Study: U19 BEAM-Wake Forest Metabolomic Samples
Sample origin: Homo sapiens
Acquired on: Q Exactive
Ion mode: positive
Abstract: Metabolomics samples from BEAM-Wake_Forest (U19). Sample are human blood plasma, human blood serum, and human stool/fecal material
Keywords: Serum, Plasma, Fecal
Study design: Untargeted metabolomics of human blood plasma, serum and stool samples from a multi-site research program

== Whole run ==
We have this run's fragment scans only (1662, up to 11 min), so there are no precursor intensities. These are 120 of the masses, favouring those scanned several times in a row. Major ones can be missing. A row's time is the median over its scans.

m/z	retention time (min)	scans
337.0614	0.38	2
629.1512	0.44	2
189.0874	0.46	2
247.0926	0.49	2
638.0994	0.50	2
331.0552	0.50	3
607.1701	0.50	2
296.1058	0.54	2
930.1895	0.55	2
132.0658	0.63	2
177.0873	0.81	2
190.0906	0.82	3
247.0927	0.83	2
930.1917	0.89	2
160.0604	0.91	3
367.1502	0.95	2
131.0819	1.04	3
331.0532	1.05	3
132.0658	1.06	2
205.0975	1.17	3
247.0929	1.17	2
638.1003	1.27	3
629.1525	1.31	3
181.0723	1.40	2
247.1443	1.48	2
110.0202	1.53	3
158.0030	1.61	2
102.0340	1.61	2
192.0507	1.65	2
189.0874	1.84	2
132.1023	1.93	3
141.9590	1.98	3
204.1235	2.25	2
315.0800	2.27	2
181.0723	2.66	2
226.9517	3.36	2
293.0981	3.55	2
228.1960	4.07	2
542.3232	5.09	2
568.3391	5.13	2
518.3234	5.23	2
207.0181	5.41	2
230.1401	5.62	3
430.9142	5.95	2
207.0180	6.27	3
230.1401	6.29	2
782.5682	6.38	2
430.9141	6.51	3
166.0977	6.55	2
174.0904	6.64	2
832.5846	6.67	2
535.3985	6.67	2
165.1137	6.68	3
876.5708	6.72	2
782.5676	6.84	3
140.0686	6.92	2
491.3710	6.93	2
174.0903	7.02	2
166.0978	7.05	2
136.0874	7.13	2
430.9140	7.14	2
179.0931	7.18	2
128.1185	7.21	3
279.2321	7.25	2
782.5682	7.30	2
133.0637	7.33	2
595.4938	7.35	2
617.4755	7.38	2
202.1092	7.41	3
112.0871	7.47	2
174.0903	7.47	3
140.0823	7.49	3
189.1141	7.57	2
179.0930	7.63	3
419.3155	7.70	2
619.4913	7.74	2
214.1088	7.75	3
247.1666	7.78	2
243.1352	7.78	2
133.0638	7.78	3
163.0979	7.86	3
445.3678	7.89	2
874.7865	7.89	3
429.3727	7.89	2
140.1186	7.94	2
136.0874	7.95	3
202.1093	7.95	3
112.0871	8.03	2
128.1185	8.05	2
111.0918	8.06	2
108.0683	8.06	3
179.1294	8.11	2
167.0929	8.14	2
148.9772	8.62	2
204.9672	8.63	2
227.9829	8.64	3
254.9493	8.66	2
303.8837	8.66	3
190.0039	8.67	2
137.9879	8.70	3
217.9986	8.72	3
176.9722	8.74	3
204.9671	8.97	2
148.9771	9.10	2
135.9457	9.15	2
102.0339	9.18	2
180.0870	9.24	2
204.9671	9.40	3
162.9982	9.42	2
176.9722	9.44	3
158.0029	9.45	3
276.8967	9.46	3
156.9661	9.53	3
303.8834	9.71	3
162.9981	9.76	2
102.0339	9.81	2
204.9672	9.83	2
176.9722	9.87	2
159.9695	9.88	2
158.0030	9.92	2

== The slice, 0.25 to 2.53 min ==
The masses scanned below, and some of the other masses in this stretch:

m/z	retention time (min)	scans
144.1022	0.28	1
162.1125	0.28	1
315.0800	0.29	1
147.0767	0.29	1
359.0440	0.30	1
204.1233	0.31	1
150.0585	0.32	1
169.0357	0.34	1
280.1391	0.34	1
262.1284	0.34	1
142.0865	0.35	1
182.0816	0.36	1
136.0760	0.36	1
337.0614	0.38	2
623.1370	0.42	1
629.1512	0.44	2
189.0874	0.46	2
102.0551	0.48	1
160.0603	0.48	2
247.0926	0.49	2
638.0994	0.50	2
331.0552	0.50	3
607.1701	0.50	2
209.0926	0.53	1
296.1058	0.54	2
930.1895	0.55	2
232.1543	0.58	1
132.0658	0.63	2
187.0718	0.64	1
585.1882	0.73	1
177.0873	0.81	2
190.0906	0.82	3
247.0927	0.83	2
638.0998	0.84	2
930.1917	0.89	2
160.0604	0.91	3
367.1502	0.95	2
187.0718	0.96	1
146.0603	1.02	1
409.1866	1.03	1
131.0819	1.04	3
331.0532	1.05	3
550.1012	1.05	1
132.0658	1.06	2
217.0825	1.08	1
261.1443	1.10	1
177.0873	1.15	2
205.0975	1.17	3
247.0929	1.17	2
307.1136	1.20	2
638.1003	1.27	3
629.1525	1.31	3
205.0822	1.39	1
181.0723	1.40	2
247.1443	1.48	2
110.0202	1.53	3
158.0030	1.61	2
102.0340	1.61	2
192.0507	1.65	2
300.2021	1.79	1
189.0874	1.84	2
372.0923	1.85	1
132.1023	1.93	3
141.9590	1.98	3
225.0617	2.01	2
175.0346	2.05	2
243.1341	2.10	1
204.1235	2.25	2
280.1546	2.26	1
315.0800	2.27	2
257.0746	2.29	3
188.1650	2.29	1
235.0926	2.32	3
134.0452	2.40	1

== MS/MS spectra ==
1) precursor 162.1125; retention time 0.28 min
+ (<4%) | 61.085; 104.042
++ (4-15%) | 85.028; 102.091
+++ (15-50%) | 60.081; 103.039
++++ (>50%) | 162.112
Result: Assigned ions: 103.039 C4H7O3+, 102.091 C5H12NO+, 60.081 C3H10N+. Ion formula C7H16NO3+; adduct and structure open.

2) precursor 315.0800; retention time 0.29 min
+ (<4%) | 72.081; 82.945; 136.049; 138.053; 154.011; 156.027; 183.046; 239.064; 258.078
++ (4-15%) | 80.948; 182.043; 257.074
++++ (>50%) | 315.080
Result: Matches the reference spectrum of EDTA. Formula C10H16N2O8, ion [M+Na]+, structure O=C(O)CN(CCN(CC(=O)O)CC(=O)O)CC(=O)O. Belongs to Organic acids and derivatives > Carboxylic acids and derivatives.

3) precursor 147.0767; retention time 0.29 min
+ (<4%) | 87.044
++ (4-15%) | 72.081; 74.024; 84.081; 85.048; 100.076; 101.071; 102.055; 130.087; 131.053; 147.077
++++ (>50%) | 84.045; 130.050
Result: [M+H]+ of Glutamine (C5H10N2O3); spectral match. N=C(O)CCC(N)C(=O)O. Class: Organic acids and derivatives > Carboxylic acids and derivatives.

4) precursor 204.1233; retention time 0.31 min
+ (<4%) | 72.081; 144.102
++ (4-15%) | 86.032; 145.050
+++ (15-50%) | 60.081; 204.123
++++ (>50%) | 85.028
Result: Fragment formulas: 145.050 C6H9O4+, 144.102 C7H14NO2+, 85.028 C4H5O2+, 60.081 C3H10N+. C9H18NO4, seen as [M]+. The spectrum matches Acetylcarnitine, C(C(=O)O)C(C[N+](C)(C)C)OC(C)=O (MSI level 2). Shorthand CAR 2:0. Regioisomers cannot be ruled out by MS2. Class: Fatty Acyls.

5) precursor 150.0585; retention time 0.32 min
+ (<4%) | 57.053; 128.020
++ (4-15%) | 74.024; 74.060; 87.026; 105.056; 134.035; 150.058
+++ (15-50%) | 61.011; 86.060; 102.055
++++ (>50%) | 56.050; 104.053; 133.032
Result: Level 2: Methionine | C5H11NO2S | [M+H]+ | CSCCC(N)C(=O)O. Belongs to Carboxylic acids and derivatives.

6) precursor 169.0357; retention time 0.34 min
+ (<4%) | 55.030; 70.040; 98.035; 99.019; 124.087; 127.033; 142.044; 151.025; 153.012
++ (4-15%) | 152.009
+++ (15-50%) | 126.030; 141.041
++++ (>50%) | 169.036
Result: Peaks explained: 141.041 C4H5N4O2+, 126.030 C4H4N3O2+, 98.035 C3H4N3O+. Neutral formula C5H4N4O3 ([M+H]+); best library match Uric acid, SMILES O=c1[nH]c(=O)c2[nH]c(=O)[nH]c2[nH]1. Class: Organoheterocyclic compounds / Imidazopyrimidines.

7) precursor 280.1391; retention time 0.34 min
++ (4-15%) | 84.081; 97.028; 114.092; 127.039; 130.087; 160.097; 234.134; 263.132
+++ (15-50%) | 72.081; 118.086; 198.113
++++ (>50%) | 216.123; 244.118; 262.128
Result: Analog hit: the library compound | CC(C)(C)C(N)C(=O)OCC(=O)C(O)C(O)C(O)CO | [M+H]+ | delta -14.0157 | -CH2. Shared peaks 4, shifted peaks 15. Likely C11H21NO7, observed as [M+H]+. The formula is firmer than the structure.

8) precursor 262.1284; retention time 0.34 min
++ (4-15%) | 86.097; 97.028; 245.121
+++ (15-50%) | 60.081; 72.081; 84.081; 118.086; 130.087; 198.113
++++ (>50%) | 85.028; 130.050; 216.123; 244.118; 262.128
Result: Comes out with scan 7, and together they fit one molecule, C11H21NO7, as [M+H]+ there and [M+H-H2O]+ here. From this scan alone: Level 3: CAR 4:1;O2 | C11H19NO6 | [M+H]+. Only the carbons, unsaturation and extra oxygens of the chain are known.

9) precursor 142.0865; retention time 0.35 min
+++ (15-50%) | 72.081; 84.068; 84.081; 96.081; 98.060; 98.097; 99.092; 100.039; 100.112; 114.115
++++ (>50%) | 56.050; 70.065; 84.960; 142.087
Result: Assigned product ions: 84.081 C5H10N+, 70.065 C4H8N+, 56.050 C3H6N+. Ion formula C7H12NO2+; adduct and structure open. Possibly formed in the source.

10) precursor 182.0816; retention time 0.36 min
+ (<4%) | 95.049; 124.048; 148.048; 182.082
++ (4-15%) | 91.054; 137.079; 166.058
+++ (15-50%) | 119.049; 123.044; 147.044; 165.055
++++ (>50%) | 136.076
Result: Fragment formulas: 136.076 C8H10NO+, 123.044 C7H7O2+. Neutral formula C9H11NO3 ([M+H]+); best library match Tyrosine, SMILES NC(Cc1ccc(O)cc1)C(=O)O. (Organic acids and derivatives > Carboxylic acids and derivatives)

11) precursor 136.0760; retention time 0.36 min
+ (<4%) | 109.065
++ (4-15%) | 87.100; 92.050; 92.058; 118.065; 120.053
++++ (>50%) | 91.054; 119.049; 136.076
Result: Assigned ions: 119.049 C8H7O+, 118.065 C8H8N+, 92.050 C6H6N+, 91.054 C7H7+. Ion formula C8H10NO+; adduct and structure open. Possibly formed in the source.

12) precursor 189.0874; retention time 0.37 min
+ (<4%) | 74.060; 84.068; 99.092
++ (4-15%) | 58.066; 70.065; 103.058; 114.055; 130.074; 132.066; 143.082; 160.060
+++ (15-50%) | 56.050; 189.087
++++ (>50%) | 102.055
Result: Ion formula C7H13N2O4+; adduct and structure open. Class: Carboxylic acids and derivatives. Possibly formed in the source.

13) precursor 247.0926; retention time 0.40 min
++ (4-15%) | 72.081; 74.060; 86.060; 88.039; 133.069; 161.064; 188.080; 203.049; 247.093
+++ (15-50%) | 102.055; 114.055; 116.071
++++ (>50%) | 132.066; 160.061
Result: Ion formula C9H15N2O6+; adduct and structure open. Class: Carboxylic acids and derivatives.
Ranked candidates:
0.17 O=C(O)CN(CO)CCN(CC(=O)O)CC(=O)O as [M+H-H2O]+
0.06 C=[N+](CCN(CC(=O)O)CC(=O)O)CC(=O)O as [M]+
0.77 not listed

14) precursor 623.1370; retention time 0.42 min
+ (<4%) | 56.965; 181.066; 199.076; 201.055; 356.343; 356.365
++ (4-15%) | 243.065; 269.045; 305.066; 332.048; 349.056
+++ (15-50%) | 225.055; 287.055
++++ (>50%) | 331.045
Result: Level 4: C23H26F3N4O11P | [M+H]+.

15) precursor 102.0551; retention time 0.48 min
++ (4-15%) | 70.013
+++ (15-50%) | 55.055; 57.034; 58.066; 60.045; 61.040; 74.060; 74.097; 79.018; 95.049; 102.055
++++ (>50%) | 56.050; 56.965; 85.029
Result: Ion formula C4H8NO2+; adduct and structure open. Possibly formed in the source.

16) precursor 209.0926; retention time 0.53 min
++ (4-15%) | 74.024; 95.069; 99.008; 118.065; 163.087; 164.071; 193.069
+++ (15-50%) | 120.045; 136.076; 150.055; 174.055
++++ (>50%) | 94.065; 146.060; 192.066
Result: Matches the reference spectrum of Kynurenine. Formula C10H12N2O3, ion [M+H]+, structure Nc1ccccc1C(=O)CC(N)C(=O)O. Compound class: Organic oxygen compounds / Organooxygen compounds.

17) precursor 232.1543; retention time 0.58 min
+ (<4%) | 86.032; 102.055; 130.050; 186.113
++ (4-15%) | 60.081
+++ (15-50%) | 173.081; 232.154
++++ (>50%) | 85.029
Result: The precursor loses C3H9N (trimethylamine) to 173.081. Characteristic ions: 85.029 acylcarnitine marker, 60.081 protonated trimethylamine. C11H21NO4, seen as [M+H]+: CAR 4:0. The spectrum gives chain length, not branching or attachment site. Belongs to acylcarnitine.

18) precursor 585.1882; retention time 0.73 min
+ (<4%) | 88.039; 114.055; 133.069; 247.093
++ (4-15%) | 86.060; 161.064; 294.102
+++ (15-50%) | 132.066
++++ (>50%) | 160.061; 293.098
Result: Peaks explained: 293.098 C10H17N2O8+, 160.061 C6H10NO4+, 132.066 C5H10NO3+, 86.060 C4H8NO+. Ion formula C20H33N4O16+; adduct and structure open. Class: Carboxylic acids and derivatives.

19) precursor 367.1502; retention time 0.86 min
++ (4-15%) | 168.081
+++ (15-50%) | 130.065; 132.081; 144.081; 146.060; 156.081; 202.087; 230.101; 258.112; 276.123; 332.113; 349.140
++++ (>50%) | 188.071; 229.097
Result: Assigned product ions: 332.113 C17H18NO6+, 229.097 C13H13N2O2+, 188.071 C11H10NO2+, 156.081 C11H10N+, 146.060 C9H8NO+, 144.081 C10H10N+. [M+H]+ of C17H22N2O7. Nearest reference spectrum 1-beta-D-Glucopyranosyl-L-tryptophan, NC(Cc1cn(C2OC(CO)C(O)C(O)C2O)c2ccccc12)C(=O)O; the fit is partial, so an isomer is as likely. Compound class: Nucleosides, nucleotides, and analogues / Nucleoside and nucleotide analogues.

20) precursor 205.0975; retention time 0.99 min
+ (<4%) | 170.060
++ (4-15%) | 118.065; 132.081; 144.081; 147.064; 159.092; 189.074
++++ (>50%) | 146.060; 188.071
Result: Tryptophan, C11H12N2O2, [M+H]+, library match (level 2). SMILES NC(Cc1c[nH]c2ccccc12)C(=O)O Alternative with the same formula: O=C(O)CNCc1c[nH]c2ccccc12. Belongs to Organoheterocyclic compounds > Indoles and derivatives.

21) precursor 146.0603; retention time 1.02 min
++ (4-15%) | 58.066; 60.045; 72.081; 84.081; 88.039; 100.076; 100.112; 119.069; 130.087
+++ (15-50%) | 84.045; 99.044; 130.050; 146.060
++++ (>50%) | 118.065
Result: Ion formula C9H8NO+; adduct and structure open. Possibly formed in the source.

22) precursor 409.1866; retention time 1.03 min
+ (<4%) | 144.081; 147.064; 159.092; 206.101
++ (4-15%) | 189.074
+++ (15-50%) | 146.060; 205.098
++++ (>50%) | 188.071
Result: Ion formula C22H25N4O4+; adduct and structure open. Class: Indoles and derivatives.

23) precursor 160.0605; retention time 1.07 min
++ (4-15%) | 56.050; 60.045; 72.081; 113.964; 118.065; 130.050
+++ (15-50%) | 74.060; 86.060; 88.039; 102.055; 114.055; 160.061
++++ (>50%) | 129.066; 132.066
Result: Peaks explained: 132.066 C5H10NO3+, 114.055 C5H8NO2+, 102.055 C4H8NO2+, 88.039 C3H6NO2+, 86.060 C4H8NO+, 74.060 C3H8NO+. Ion formula C6H10NO4+; adduct and structure open. Possibly formed in the source.

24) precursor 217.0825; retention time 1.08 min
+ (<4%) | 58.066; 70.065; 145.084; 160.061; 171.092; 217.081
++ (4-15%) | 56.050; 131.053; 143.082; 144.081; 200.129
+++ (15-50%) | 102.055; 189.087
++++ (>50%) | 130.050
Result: Ion formula C8H13N2O5+; adduct and structure open. Class: Carboxylic acids and derivatives.

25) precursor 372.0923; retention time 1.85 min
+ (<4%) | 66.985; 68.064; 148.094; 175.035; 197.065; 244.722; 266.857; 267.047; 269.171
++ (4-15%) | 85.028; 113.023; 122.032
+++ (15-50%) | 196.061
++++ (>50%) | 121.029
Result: Losses from the precursor: C6H8O6 to 196.061. Likely formula C15H17NO10 ([M+H]+, ion C15H18NO10+). Another ion of the same compound would help confirm this.

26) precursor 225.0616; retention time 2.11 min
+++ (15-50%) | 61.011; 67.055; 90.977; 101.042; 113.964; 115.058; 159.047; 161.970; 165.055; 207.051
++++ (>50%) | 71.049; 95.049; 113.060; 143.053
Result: Peaks explained: 143.053 C7H11OS+, 113.060 C6H9O2+. Likely formula C8H16O3S2 ([M+H]+, ion C8H17O3S2+).

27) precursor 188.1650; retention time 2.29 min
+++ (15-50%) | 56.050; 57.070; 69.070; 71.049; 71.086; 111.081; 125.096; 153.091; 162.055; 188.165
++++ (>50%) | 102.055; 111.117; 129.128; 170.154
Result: Ion formula C10H22NO2+; adduct and structure open.

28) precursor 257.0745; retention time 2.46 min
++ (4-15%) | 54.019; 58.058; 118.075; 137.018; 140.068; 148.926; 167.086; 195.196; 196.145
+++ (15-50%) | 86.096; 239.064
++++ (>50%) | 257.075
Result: Losses from the precursor: H2O to 239.064. Likely formula C14H12N2OS ([M+H]+, ion C14H13N2OS+). This scan alone may not settle the call.
Ranked candidates for C14H12N2OS [M+H]+:
0.07 [2-amino-5-(1,3-benzothiazol-2-yl)phenyl]methanol, Nc1ccc(-c2nc3ccccc3s2)cc1CO
0.04 OCc1nc2ccc(Sc3ccccc3)cc2[nH]1 (in silico)
0.89 not listed

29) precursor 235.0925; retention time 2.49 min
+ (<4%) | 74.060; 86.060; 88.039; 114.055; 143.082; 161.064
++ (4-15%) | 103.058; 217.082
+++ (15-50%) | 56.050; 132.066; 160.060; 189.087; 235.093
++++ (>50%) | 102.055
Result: Losses from the precursor: H2O to 217.082, CH2O2 to 189.087, C2H5NO2 to 160.060. [M+H]+ of C8H14N2O6, probably Ethylenediaminetriacetic acid, O=C(O)CNCCN(CC(=O)O)CC(=O)O. Class: Carboxylic acids and derivatives.
Ranked candidates for C8H14N2O6 [M+H]+:
0.71 Ethylenediaminetriacetic acid, O=C(O)CNCCN(CC(=O)O)CC(=O)O
0.29 not listed

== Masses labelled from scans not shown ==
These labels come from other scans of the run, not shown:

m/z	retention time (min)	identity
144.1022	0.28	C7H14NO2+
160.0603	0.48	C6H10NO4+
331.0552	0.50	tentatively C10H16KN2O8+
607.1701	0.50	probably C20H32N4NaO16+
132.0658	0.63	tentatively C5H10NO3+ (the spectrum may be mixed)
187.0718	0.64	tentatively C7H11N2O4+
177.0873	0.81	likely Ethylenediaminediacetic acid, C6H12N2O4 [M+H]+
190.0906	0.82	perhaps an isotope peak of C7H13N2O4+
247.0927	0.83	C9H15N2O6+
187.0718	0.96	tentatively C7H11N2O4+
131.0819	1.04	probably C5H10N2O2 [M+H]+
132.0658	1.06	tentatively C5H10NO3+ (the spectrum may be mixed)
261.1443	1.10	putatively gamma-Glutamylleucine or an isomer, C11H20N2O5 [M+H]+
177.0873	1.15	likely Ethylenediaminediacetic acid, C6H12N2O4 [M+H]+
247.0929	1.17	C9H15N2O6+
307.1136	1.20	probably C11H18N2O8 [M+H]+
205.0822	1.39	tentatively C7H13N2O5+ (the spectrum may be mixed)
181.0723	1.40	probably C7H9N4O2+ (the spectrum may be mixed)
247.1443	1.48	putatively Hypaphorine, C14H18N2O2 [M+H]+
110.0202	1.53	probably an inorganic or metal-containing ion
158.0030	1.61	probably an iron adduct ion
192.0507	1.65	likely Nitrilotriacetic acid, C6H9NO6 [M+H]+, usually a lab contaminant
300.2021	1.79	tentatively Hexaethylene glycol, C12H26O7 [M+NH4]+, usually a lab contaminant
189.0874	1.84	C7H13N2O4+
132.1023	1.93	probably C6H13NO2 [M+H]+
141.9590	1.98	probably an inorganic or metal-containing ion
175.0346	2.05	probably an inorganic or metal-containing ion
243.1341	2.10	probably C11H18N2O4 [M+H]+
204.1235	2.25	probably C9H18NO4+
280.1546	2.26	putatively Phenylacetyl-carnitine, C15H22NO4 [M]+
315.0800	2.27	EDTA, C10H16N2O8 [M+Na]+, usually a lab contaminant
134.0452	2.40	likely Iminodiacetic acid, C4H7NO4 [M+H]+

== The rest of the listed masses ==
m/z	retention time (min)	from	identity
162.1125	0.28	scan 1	C7H16NO3+
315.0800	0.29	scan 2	putatively EDTA, C10H16N2O8 [M+Na]+, usually a lab contaminant
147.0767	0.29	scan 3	putatively Glutamine, C5H10N2O3 [M+H]+
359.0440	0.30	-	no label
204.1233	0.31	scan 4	putatively Acetylcarnitine, C9H18NO4 [M]+
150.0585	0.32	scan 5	putatively Methionine, C5H11NO2S [M+H]+
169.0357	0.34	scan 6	putatively Uric acid, C5H4N4O3 [M+H]+
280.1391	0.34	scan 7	probably C11H21NO7 [M+H]+
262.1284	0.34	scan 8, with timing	CAR 4:1;O2, C11H19NO6 [M+H]+, though it may just be [M+H-H2O]+ of the molecule that gives 280.1391 (C11H21NO7)
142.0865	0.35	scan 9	C7H12NO2+
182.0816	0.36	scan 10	putatively Tyrosine, C9H11NO3 [M+H]+
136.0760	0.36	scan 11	C8H10NO+
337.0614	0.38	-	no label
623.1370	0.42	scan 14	probably C23H26F3N4O11P [M+H]+
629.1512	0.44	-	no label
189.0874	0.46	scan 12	C7H13N2O4+
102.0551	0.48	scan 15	C4H8NO2+
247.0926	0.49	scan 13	C9H15N2O6+
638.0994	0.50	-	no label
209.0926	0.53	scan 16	putatively Kynurenine, C10H12N2O3 [M+H]+
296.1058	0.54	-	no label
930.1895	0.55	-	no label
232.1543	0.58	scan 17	putatively CAR 4:0, C11H21NO4 [M+H]+
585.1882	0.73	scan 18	C20H33N4O16+
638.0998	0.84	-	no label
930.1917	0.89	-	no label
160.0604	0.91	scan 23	C6H10NO4+
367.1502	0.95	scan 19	tentatively 1-beta-D-Glucopyranosyl-L-tryptophan or an isomer, C17H22N2O7 [M+H]+
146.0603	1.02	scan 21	C9H8NO+
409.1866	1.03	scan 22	C22H25N4O4+
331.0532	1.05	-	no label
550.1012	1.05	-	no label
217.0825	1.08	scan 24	C8H13N2O5+
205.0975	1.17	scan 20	putatively Tryptophan or an isomer, C11H12N2O2 [M+H]+
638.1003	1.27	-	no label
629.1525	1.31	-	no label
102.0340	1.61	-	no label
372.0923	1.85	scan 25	probably C15H17NO10 [M+H]+
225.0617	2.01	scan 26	probably C8H16O3S2 [M+H]+
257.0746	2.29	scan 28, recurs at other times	probably C14H12N2OS [M+H]+ (perhaps background, or a peak's tail)
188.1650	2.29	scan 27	C10H22NO2+
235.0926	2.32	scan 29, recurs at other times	likely Ethylenediaminetriacetic acid, C8H14N2O6 [M+H]+ (perhaps background, or a peak's tail)